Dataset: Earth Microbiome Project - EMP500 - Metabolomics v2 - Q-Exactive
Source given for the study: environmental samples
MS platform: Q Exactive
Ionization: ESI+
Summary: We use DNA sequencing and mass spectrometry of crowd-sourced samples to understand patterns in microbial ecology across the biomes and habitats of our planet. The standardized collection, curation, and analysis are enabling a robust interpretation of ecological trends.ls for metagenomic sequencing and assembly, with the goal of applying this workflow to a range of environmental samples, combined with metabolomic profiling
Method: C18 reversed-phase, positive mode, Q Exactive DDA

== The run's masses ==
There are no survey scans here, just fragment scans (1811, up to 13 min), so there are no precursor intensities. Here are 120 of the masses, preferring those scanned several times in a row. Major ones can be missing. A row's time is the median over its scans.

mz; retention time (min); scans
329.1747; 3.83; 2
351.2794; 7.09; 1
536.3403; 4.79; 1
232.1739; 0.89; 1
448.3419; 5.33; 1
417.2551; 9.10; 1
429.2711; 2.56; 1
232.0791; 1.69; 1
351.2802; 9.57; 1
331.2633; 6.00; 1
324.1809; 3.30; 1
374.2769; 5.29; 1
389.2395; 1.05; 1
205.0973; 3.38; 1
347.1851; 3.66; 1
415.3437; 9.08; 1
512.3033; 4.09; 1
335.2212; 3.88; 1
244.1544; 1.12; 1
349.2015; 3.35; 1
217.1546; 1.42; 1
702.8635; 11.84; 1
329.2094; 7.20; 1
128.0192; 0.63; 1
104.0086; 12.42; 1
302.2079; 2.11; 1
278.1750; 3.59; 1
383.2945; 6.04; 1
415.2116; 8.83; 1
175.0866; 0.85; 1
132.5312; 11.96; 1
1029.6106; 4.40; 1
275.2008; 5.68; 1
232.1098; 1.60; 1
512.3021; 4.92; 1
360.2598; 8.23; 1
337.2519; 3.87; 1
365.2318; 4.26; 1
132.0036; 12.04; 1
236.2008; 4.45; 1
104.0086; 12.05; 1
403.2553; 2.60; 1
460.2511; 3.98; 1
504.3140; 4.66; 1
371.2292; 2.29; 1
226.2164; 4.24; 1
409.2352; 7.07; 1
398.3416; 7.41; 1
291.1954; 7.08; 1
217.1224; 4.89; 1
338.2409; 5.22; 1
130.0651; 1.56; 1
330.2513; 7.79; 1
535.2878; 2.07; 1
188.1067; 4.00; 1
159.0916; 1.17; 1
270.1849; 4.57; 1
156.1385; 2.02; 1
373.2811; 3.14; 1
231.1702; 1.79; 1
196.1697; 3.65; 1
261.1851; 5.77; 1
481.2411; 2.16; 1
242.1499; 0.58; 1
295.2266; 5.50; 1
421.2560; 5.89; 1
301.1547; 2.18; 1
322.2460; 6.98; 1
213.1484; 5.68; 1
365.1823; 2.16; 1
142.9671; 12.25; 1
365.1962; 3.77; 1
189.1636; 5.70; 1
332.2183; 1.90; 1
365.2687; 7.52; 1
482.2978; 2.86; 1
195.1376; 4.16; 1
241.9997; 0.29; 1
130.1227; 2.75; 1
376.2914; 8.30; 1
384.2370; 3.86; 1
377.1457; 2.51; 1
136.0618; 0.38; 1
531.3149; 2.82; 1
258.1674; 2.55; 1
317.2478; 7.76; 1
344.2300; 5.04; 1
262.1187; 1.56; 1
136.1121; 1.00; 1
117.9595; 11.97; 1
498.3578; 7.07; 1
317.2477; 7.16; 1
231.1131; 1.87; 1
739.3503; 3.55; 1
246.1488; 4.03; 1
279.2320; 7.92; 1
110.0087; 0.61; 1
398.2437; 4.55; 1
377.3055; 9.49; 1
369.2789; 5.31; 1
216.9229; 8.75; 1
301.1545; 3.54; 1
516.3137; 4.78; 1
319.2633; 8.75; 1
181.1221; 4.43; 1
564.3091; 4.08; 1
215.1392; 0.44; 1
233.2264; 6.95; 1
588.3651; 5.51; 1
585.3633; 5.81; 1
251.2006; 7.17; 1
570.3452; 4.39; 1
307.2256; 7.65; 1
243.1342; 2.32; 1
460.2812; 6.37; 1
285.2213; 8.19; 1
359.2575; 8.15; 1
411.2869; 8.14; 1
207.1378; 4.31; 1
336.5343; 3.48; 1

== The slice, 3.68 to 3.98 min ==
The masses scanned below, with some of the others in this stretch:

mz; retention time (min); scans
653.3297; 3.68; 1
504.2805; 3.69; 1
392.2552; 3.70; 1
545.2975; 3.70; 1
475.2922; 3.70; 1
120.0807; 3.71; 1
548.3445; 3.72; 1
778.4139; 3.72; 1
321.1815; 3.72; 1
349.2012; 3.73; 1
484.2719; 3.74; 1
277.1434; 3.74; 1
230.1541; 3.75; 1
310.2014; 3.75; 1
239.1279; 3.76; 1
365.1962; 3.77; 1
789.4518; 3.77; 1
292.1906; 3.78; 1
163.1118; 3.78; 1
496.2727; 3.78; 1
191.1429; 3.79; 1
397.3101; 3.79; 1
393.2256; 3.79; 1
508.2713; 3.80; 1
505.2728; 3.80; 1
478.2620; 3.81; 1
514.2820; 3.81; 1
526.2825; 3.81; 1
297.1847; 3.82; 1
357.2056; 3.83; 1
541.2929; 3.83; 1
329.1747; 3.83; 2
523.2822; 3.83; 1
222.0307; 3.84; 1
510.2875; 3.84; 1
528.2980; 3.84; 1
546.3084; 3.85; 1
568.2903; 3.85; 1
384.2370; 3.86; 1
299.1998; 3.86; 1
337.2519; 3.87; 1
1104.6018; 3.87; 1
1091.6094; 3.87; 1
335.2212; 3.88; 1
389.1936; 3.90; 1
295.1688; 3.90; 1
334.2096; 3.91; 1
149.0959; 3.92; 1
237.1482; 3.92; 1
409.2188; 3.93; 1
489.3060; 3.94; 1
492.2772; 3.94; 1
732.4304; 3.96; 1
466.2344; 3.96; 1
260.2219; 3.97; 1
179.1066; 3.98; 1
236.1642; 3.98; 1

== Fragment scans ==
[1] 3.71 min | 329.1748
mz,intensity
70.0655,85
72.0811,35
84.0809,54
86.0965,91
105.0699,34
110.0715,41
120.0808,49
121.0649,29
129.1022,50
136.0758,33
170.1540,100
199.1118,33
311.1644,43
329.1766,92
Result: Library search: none. Formula: undetermined. Losses from the precursor: H2O to 311.1644. By mass alone: 170.1540 C10H20NO+, 136.0758 C8H10NO+, 129.1022 C6H13N2O+, 121.0649 C8H9O+, 120.0808 C8H10N+, 110.0715 C5H8N3+, 105.0699 C8H9+, 86.0965 C5H12N+, 84.0809 C5H10N+, 72.0811 C4H10N+, 70.0655 C4H8N+. Possible markers: 136.0758 (tyrosine immonium), 120.0808 (phenylalanine immonium), 110.0715 (histidine immonium).

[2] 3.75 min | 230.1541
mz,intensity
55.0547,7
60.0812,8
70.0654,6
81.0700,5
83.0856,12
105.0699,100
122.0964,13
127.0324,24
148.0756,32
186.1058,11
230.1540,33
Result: The ion is C15H20NO+.
Possible structures (probability): O=C(CC1(O)CCCC1)NCCc1ccccc1 as [M+H-H2O]+ (in silico) 0.17; 2-cyclopent-2-en-1-yl-N-(2-phenylethyl)acetamide, O=C(CC1C=CCC1)NCCc1ccccc1 as [M+H]+ 0.05; other 0.78
Fragment ions: 230.1540: C15H20NO+ (precursor); 148.0756: C9H10NO+ (C6H10 lost); 122.0964: C8H12N+; 105.0699: C8H9+; 83.0856: C6H11+; 81.0700: C6H9+; 70.0654: C4H8N+; 60.0812: C3H10N+; 55.0547: C4H7+

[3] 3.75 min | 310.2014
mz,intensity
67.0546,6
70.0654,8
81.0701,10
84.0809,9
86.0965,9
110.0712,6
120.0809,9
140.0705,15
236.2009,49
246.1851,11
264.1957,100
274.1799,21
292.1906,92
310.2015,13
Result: The ion is C17H28NO4+.
Fragment ions: 310.2015: C17H28NO4+ (precursor); 292.1906: C17H26NO3+ (H2O lost); 274.1799: C17H24NO2+ (2 H2O lost); 264.1957: C16H26NO2+ (CH2O2 lost); 246.1851: C16H24NO+ (CH2O2 + H2O lost); 236.2009: C15H26NO+ (C2H2O3 lost); 140.0705: C7H10NO2+; 120.0809: C8H10N+; 86.0965: C5H12N+; 84.0809: C5H10N+; 81.0701: C6H9+; 70.0654: C4H8N+; 67.0546: C5H7+

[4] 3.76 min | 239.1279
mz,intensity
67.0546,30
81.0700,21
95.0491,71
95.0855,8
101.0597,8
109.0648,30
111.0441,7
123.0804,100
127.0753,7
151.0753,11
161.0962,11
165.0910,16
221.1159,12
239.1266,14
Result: The ion is C13H19O4+.
Fragment ions: 239.1266: C13H19O4+ (precursor); 165.0910: C10H13O2+ (C3H6O2 lost); 161.0962: C11H13O+ (C2H6O3 lost); 151.0753: C9H11O2+ (C4H8O2 lost); 127.0753: C7H11O2+; 123.0804: C8H11O+; 111.0441: C6H7O2+; 109.0648: C7H9O+; 101.0597: C5H9O2+; 95.0855: C7H11+; 95.0491: C6H7O+; 81.0700: C6H9+; 67.0546: C5H7+

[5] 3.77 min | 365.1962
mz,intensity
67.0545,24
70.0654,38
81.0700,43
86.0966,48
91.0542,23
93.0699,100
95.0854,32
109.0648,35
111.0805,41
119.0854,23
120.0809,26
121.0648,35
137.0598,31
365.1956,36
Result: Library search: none. Ranked ion formulas (unconfirmed): C21H25N4O2+ 0.40. By mass alone: 137.0598 C8H9O2+, 121.0648 C8H9O+, 120.0809 C8H10N+, 119.0854 C9H11+, 111.0805 C7H11O+, 109.0648 C7H9O+, 95.0854 C7H11+, 93.0699 C7H9+, 91.0542 C7H7+, 86.0966 C5H12N+, 81.0700 C6H9+, 70.0654 C4H8N+, 67.0545 C5H7+. Possible markers: 120.0809 (phenylalanine immonium), 91.0542 (benzyl or tropylium), 86.0966 (leucine or isoleucine immonium).

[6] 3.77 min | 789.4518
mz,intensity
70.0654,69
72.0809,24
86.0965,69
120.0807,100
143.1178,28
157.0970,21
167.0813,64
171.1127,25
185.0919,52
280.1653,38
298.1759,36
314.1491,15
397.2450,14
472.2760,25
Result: C38H61N8O10+; most likely C38H60N8O10 as [M+H]+. No structure assigned. Likely class: Polypeptides.
Fragment ions: 472.2760: C21H38N5O7+; 314.1491: C17H20N3O3+; 298.1759: C14H24N3O4+; 280.1653: C14H22N3O3+; 185.0919: C8H13N2O3+; 171.1127: C8H15N2O2+; 167.0813: C8H11N2O2+; 157.0970: C7H13N2O2+; 143.1178: C7H15N2O+; 120.0807: C8H10N+; 86.0965: C5H12N+; 72.0809: C4H10N+; 70.0654: C4H8N+

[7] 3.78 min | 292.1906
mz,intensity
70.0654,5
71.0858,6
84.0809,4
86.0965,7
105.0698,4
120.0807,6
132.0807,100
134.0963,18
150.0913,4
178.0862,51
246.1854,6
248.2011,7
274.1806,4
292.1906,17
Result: The ion is C17H26NO3+.
Fragment ions: 292.1906: C17H26NO3+ (precursor); 274.1806: C17H24NO2+ (H2O lost); 248.2011: C16H26NO+ (CO2 lost); 246.1854: C16H24NO+ (CH2O2 lost); 178.0862: C10H12NO2+; 150.0913: C9H12NO+; 134.0963: C9H12N+; 132.0807: C9H10N+; 120.0807: C8H10N+; 105.0698: C8H9+; 86.0965: C5H12N+; 84.0809: C5H10N+; 71.0858: C5H11+; 70.0654: C4H8N+

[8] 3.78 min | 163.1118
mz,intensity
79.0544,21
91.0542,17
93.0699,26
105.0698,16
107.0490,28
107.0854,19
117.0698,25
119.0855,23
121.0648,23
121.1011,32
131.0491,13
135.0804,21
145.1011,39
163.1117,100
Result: The ion is C11H15O+.
Fragment ions: 163.1117: C11H15O+ (precursor); 135.0804: C9H11O+ (C2H4 lost); 121.1011: C9H13+ (C2H2O lost); 121.0648: C8H9O+ (C3H6 lost); 119.0855: C9H11+ (C2H4O lost); 117.0698: C9H9+ (C2H6O lost); 107.0854: C8H11+ (C3H4O lost); 107.0490: C7H7O+ (C4H8 lost); 105.0698: C8H9+ (C3H6O lost); 93.0699: C7H9+ (C4H6O lost); 91.0542: C7H7+ (C4H8O lost); 79.0544: C6H7+ (C5H8O lost)

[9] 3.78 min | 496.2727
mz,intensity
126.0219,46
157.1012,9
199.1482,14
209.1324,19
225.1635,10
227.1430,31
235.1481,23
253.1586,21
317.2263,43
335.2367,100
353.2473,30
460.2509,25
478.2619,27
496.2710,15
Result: The ion is C26H42NO6S+. Likely class: Steroids and steroid derivatives.
Fragment ions: 496.2710: C26H42NO6S+ (precursor); 478.2619: C26H40NO5S+ (H2O lost); 460.2509: C26H38NO4S+ (2 H2O lost); 353.2473: C24H33O2+; 335.2367: C24H31O+; 317.2263: C24H29+; 253.1586: C18H21O+; 235.1481: C18H19+; 227.1430: C16H19O+; 225.1635: C17H21+; 209.1324: C16H17+; 199.1482: C15H19+; 157.1012: C12H13+; 126.0219: C2H8NO3S+

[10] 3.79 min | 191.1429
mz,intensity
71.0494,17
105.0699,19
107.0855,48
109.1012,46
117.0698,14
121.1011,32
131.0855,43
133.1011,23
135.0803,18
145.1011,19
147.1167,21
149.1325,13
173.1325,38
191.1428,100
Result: The ion is C13H19O+.
Possible structures for C13H18O [M+H]+ (probability): 4-(2,6,6-trimethylcyclohex-2-en-1-ylidene)but-3-en-2-one, CC(=O)C=C=C1C(C)=CCCC1(C)C 0.23; 4-(6,6-dimethyl-2-bicyclo[3.1.1]hept-2-enyl)but-3-en-2-one, CC(=O)C=CC1=CCC2CC1C2(C)C 0.08; other 0.69
Fragment ions: 191.1428: C13H19O+ (precursor); 173.1325: C13H17+ (H2O lost); 149.1325: C11H17+ (C2H2O lost); 147.1167: C11H15+ (C2H4O lost); 135.0803: C9H11O+ (C4H8 lost); 121.1011: C9H13+ (C4H6O lost); 117.0698: C9H9+ (C4H10O lost); 109.1012: C8H13+ (C5H6O lost); 107.0855: C8H11+ (C5H8O lost); 105.0699: C8H9+ (C5H10O lost); 71.0494: C4H7O+

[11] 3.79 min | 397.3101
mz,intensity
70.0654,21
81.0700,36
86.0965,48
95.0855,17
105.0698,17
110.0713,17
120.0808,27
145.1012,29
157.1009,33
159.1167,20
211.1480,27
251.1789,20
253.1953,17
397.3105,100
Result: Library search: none. Formula: undetermined. By mass alone: 159.1167 C12H15+, 157.1009 C12H13+, 120.0808 C8H10N+, 110.0713 C5H8N3+, 105.0698 C8H9+, 95.0855 C7H11+, 86.0965 C5H12N+, 81.0700 C6H9+, 70.0654 C4H8N+. Possible markers: 120.0808 (phenylalanine immonium), 110.0713 (histidine immonium), 86.0965 (leucine or isoleucine immonium).

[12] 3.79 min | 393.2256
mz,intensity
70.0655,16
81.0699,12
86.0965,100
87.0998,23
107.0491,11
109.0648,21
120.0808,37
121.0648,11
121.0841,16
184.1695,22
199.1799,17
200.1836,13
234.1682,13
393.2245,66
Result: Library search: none. Formula: undetermined. By mass alone: 121.0648 C8H9O+, 120.0808 C8H10N+, 109.0648 C7H9O+, 107.0491 C7H7O+, 86.0965 C5H12N+, 81.0699 C6H9+, 70.0655 C4H8N+. Possible markers: 120.0808 (phenylalanine immonium), 86.0965 (leucine or isoleucine immonium), 70.0655 (proline immonium).

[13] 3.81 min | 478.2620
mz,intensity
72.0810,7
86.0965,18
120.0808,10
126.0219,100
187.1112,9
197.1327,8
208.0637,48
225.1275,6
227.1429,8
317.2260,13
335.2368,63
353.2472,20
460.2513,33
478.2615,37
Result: The ion is C26H40NO5S+. Likely class: Steroids and steroid derivatives.
Fragment ions: 478.2615: C26H40NO5S+ (precursor); 460.2513: C26H38NO4S+ (H2O lost); 353.2472: C24H33O2+; 335.2368: C24H31O+; 317.2260: C24H29+; 227.1429: C16H19O+; 225.1275: C16H17O+; 208.0637: C7H14NO4S+; 197.1327: C15H17+; 187.1112: C13H15O+; 126.0219: C2H8NO3S+; 120.0808: C8H10N+; 86.0965: C5H12N+; 72.0810: C4H10N+

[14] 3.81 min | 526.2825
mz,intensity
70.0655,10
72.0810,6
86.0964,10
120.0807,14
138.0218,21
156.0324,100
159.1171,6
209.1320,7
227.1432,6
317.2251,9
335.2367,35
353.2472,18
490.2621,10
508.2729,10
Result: Ion formula probably C27H44NO7S+.
Fragment ions: 508.2729: C27H42NO6S+ (H2O lost); 490.2621: C27H40NO5S+ (2 H2O lost); 353.2472: C24H33O2+; 335.2367: C24H31O+; 227.1432: C16H19O+; 209.1320: C16H17+; 159.1171: C12H15+; 156.0324: C3H10NO4S+; 138.0218: C3H8NO3S+; 120.0807: C8H10N+; 86.0964: C5H12N+; 72.0810: C4H10N+; 70.0655: C4H8N+

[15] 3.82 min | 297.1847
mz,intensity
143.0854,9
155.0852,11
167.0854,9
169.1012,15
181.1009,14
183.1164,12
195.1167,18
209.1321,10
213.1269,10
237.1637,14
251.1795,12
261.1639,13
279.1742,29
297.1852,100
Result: The ion is C20H25O2+.
Fragment ions: 297.1852: C20H25O2+ (precursor); 279.1742: C20H23O+ (H2O lost); 261.1639: C20H21+ (2 H2O lost); 251.1795: C19H23+ (CH2O2 lost); 237.1637: C18H21+ (C2H4O2 lost); 213.1269: C15H17O+ (C5H8O lost); 209.1321: C16H17+ (C4H8O2 lost); 195.1167: C15H15+; 183.1164: C14H15+; 181.1009: C14H13+; 169.1012: C13H13+; 167.0854: C13H11+; 155.0852: C12H11+; 143.0854: C11H11+

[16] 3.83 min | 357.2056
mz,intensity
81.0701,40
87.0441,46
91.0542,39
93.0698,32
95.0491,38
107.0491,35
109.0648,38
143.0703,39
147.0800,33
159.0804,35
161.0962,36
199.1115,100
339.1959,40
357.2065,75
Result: Level 4: C22H29O4+.
Fragment ions: 357.2065: C22H29O4+ (precursor); 339.1959: C22H27O3+ (H2O lost); 199.1115: C14H15O+; 161.0962: C11H13O+; 159.0804: C11H11O+; 147.0800: C10H11O+; 143.0703: C7H11O3+; 109.0648: C7H9O+; 107.0491: C7H7O+; 95.0491: C6H7O+; 93.0698: C7H9+; 91.0542: C7H7+; 87.0441: C4H7O2+; 81.0701: C6H9+

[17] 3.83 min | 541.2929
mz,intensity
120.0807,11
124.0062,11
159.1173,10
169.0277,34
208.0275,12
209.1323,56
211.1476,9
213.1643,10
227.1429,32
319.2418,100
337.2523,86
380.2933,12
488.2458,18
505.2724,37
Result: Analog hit: a known compound | CC(CCC(=O)NC(CS(=O)(=O)O)C(=O)O)C1CCC2C3C(O)CC4CC(O)CCC4(C)C3CC(O)C12C | [M+H-H2O]+ | delta -0.9840 | +HN -O. Ion formula C27H45N2O7S+. The formula is firmer than the structure.
Fragment ions: 505.2724: C27H41N2O5S+ (2 H2O lost); 227.1429: C16H19O+; 213.1643: C16H21+; 211.1476: C16H19+; 159.1173: C12H15+; 124.0062: C2H6NO3S+

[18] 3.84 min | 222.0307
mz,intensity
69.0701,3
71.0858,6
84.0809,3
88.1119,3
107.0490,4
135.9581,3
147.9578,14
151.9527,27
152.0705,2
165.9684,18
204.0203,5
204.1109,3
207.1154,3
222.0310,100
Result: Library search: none. Formula: undetermined. Losses from the precursor: H2O to 204.0203, C4H8 to 165.9684. By mass alone: 107.0490 C7H7O+.

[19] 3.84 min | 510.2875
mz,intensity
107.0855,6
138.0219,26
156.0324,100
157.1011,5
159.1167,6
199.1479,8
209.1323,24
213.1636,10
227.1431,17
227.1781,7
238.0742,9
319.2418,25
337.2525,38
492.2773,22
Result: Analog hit: Taurocholic acid | CC(CCC(=O)NCCS(=O)(=O)O)C1CCC2C3C(O)CC4CC(O)CCC4(C)C3CC(O)C12C | [M+H-2H2O]+ | delta +30.0106 | +CH2O. That gives C27H44NO6S+.
Fragment ions: 492.2773: C27H42NO5S+ (H2O lost); 337.2525: C24H33O+; 319.2418: C24H31+; 238.0742: C8H16NO5S+; 227.1431: C16H19O+; 213.1636: C16H21+; 209.1323: C16H17+; 199.1479: C15H19+; 159.1167: C12H15+; 157.1011: C12H13+; 156.0324: C3H10NO4S+; 138.0219: C3H8NO3S+; 107.0855: C8H11+

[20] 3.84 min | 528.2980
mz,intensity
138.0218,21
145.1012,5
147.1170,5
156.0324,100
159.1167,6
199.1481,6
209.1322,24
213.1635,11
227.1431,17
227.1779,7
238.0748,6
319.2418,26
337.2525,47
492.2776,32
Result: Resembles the [M+H-H2O]+ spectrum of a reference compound (CC(CCC(=O)NC(CS(=O)(=O)O)C(=O)O)C1CCC2C3C(O)CC4CC(O)CCC4(C)C3CC(O)C12C, m/z 542.2782); the precursor differs by +H2 -O. That gives C27H46NO7S+. Reads as a carbonyl reduced to CH2. The link is tentative.
Fragment ions: 492.2776: C27H42NO5S+ (2 H2O lost); 337.2525: C24H33O+; 319.2418: C24H31+; 238.0748: C8H16NO5S+; 227.1431: C16H19O+; 213.1635: C16H21+; 209.1322: C16H17+; 199.1481: C15H19+; 159.1167: C12H15+; 156.0324: C3H10NO4S+; 147.1170: C11H15+

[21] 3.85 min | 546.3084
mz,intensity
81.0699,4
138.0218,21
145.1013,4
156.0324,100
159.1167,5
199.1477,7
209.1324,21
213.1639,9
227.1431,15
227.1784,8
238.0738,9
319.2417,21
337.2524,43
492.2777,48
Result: Level 3: related to the [M+H]+ ion of Taurocholic acid, CC(CCC(=O)NCCS(=O)(=O)O)C1CCC2C3C(O)CC4CC(O)CCC4(C)C3CC(O)C12C, with +CH2O (+30.0106 Da). That gives C27H47NO8S ([M+H]+). The link is tentative.
Fragment ions: 492.2777: C27H42NO5S+ (3 H2O lost); 337.2524: C24H33O+; 319.2417: C24H31+; 238.0738: C8H16NO5S+; 227.1784: C17H23+; 227.1431: C16H19O+; 213.1639: C16H21+; 209.1324: C16H17+; 199.1477: C15H19+; 159.1167: C12H15+; 156.0324: C3H10NO4S+; 81.0699: C6H9+

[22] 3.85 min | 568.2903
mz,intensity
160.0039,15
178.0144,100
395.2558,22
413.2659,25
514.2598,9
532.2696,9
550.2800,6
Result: Elutes with scan 21, and the two masses fit one molecule, C27H47NO8S, as [M+H]+ there and [M+Na]+ here. [M+Na]+ of C27H47NO8S; best candidate, uncertain: CC(CCC(=O)NC(CO)CS(=O)(=O)O)C1CCC2C3C(O)CC4CC(O)CCC4(C)C3CC(O)C12C. Likely class: Steroids and steroid derivatives.
Possible structures for C27H47NO8S [M+Na]+ (probability): CC(CCC(=O)NC(CO)CS(=O)(=O)O)C1CCC2C3C(O)CC4CC(O)CCC4(C)C3CC(O)C12C 0.69; other 0.31
Fragment ions: 550.2800: C27H45NNaO7S+ (H2O lost); 413.2659: C24H38NaO4+

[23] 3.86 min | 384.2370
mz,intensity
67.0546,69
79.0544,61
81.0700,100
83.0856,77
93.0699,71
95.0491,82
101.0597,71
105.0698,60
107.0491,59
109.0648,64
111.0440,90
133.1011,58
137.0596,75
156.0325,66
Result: C20H34NO6+; most likely C20H30O6 as [M+NH4]+. No structure assigned.
Fragment ions: 137.0596: C8H9O2+; 111.0440: C6H7O2+; 109.0648: C7H9O+; 107.0491: C7H7O+; 105.0698: C8H9+; 101.0597: C5H9O2+; 95.0491: C6H7O+; 93.0699: C7H9+; 83.0856: C6H11+; 81.0700: C6H9+; 79.0544: C6H7+; 67.0546: C5H7+

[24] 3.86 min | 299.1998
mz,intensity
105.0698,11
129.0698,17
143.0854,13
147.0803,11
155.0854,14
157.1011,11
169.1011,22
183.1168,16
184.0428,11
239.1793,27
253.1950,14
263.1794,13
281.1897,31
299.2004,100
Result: The ion is C20H27O2+.
Fragment ions: 299.2004: C20H27O2+ (precursor); 281.1897: C20H25O+ (H2O lost); 263.1794: C20H23+ (2 H2O lost); 253.1950: C19H25+ (CH2O2 lost); 239.1793: C18H23+ (C2H4O2 lost); 183.1168: C14H15+; 169.1011: C13H13+; 157.1011: C12H13+; 155.0854: C12H11+; 147.0803: C10H11O+; 143.0854: C11H11+; 129.0698: C10H9+; 105.0698: C8H9+

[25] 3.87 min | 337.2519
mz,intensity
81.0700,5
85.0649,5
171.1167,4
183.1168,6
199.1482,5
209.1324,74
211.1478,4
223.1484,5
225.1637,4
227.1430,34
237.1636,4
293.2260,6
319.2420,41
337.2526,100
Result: Ion formula probably C24H33O+.
Fragment ions: 337.2526: C24H33O+ (precursor); 319.2420: C24H31+ (H2O lost); 293.2260: C22H29+ (C2H4O lost); 237.1636: C18H21+; 227.1430: C16H19O+; 225.1637: C17H21+; 223.1484: C17H19+; 211.1478: C16H19+; 209.1324: C16H17+; 199.1482: C15H19+; 183.1168: C14H15+; 171.1167: C13H15+; 85.0649: C5H9O+; 81.0700: C6H9+

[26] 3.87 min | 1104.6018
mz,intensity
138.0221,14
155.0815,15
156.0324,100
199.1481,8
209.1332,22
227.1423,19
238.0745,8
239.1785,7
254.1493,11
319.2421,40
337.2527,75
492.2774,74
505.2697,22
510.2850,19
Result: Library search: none. Formula: undetermined. By mass alone: 155.0815 C7H11N2O2+.

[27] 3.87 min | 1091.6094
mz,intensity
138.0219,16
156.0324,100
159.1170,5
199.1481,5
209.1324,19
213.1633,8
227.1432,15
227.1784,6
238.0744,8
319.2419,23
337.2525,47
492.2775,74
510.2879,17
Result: Appears at about the same time as scan 21, and the two masses fit one molecule, C27H47NO8S, as [M+H]+ there and [2M+H]+ here. The ion is then C54H95N2O16S2+.
Fragment ions: 510.2879: C27H44NO6S+; 492.2775: C27H42NO5S+; 238.0744: C8H16NO5S+; 227.1432: C16H19O+; 213.1633: C16H21+; 199.1481: C15H19+; 159.1170: C12H15+; 156.0324: C3H10NO4S+; 138.0219: C3H8NO3S+

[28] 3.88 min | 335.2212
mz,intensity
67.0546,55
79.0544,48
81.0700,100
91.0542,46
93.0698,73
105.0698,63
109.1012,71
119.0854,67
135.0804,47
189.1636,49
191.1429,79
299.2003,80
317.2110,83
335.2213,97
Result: C20H31O4+; most likely C20H30O4 as [M+H]+. No structure assigned.
Fragment ions: 335.2213: C20H31O4+ (precursor); 317.2110: C20H29O3+ (H2O lost); 299.2003: C20H27O2+ (2 H2O lost); 191.1429: C13H19O+; 189.1636: C14H21+; 135.0804: C9H11O+; 119.0854: C9H11+; 109.1012: C8H13+; 105.0698: C8H9+; 93.0698: C7H9+; 91.0542: C7H7+; 81.0700: C6H9+; 79.0544: C6H7+; 67.0546: C5H7+

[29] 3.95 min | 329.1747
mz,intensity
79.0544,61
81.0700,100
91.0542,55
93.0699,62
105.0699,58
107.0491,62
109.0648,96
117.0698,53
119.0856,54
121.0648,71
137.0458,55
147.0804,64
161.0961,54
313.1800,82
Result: The ion is C20H25O4+.
Fragment ions: 161.0961: C11H13O+; 147.0804: C10H11O+; 121.0648: C8H9O+; 119.0856: C9H11+; 117.0698: C9H9+; 109.0648: C7H9O+; 107.0491: C7H7O+; 105.0699: C8H9+; 93.0699: C7H9+; 91.0542: C7H7+; 81.0700: C6H9+; 79.0544: C6H7+

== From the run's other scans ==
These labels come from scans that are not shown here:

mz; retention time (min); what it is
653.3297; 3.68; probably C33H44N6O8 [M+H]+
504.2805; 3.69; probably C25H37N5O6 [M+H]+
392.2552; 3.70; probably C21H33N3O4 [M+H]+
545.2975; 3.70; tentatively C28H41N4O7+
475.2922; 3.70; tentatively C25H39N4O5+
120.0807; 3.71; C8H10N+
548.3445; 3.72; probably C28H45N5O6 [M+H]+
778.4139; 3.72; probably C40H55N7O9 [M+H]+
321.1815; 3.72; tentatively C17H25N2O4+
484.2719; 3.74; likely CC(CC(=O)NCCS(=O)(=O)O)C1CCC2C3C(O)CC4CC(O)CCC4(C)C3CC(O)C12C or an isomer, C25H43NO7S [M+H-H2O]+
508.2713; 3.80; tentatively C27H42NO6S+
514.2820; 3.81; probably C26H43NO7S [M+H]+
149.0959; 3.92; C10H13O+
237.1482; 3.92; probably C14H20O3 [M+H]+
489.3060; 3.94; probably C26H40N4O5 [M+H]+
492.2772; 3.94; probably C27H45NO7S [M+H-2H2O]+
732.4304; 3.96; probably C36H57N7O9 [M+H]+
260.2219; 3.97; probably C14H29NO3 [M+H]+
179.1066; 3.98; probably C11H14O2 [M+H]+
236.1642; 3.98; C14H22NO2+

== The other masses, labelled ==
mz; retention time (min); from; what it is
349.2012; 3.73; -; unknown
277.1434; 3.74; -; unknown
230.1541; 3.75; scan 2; C15H20NO+
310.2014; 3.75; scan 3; C17H28NO4+
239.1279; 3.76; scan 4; C13H19O4+
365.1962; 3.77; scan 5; unknown
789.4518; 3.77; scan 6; probably C38H60N8O10 [M+H]+
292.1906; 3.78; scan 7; C17H26NO3+
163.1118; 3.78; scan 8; C11H15O+
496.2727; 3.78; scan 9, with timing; probably [M+H-H2O]+ of the molecule that gives 514.2820 (C26H43NO7S)
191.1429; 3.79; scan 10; C13H19O+
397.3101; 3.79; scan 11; unknown
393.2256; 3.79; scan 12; unknown
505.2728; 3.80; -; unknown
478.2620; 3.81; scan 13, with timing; probably [M+H-2H2O]+ of the molecule that gives 514.2820 (C26H43NO7S)
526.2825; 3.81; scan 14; tentatively C27H44NO7S+
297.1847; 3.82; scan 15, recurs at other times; C20H25O2+ (perhaps background, or a peak's tail)
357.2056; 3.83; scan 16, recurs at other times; C22H29O4+ (perhaps background, or a peak's tail)
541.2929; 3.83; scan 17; C27H45N2O7S+
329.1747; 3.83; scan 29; C20H25O4+
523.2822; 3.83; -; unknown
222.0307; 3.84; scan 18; unknown
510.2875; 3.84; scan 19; C27H44NO6S+
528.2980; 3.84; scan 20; C27H46NO7S+
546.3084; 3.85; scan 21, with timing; probably [M+H]+ of the molecule that gives 568.2903 (C27H47NO8S)
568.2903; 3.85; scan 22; tentatively CC(CCC(=O)NC(CO)CS(=O)(=O)O)C1CCC2C3C(O)CC4CC(O)CCC4(C)C3CC(O)C12C, C27H47NO8S [M+Na]+
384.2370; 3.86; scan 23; probably C20H30O6 [M+NH4]+
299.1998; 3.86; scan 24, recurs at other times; C20H27O2+ (perhaps background, or a peak's tail)
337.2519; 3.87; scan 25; tentatively C24H33O+
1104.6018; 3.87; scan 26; unknown
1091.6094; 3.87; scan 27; tentatively C54H95N2O16S2+
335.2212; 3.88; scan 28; probably C20H30O4 [M+H]+
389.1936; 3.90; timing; probably [M+Na]+ of the molecule that gives 384.2370 (C20H30O6)
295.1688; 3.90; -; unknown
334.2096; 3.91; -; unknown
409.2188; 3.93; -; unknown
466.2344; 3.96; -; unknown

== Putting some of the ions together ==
- At 3.81 min, 3 masses probably come from one molecule, C26H43NO7S: 514.2820 [M+H]+, 496.2727 [M+H-H2O]+ and 478.2620 [M+H-2H2O]+.
- At 3.85 min, 2 masses probably come from one molecule, tentatively CC(CCC(=O)NC(CO)CS(=O)(=O)O)C1CCC2C3C(O)CC4CC(O)CCC4(C)C3CC(O)C12C (C27H47NO8S): 568.2903 [M+Na]+ and 546.3084 [M+H]+.
- At 3.86 min, 2 masses probably come from one molecule, C20H30O6: 384.2370 [M+NH4]+ and 389.1936 [M+Na]+.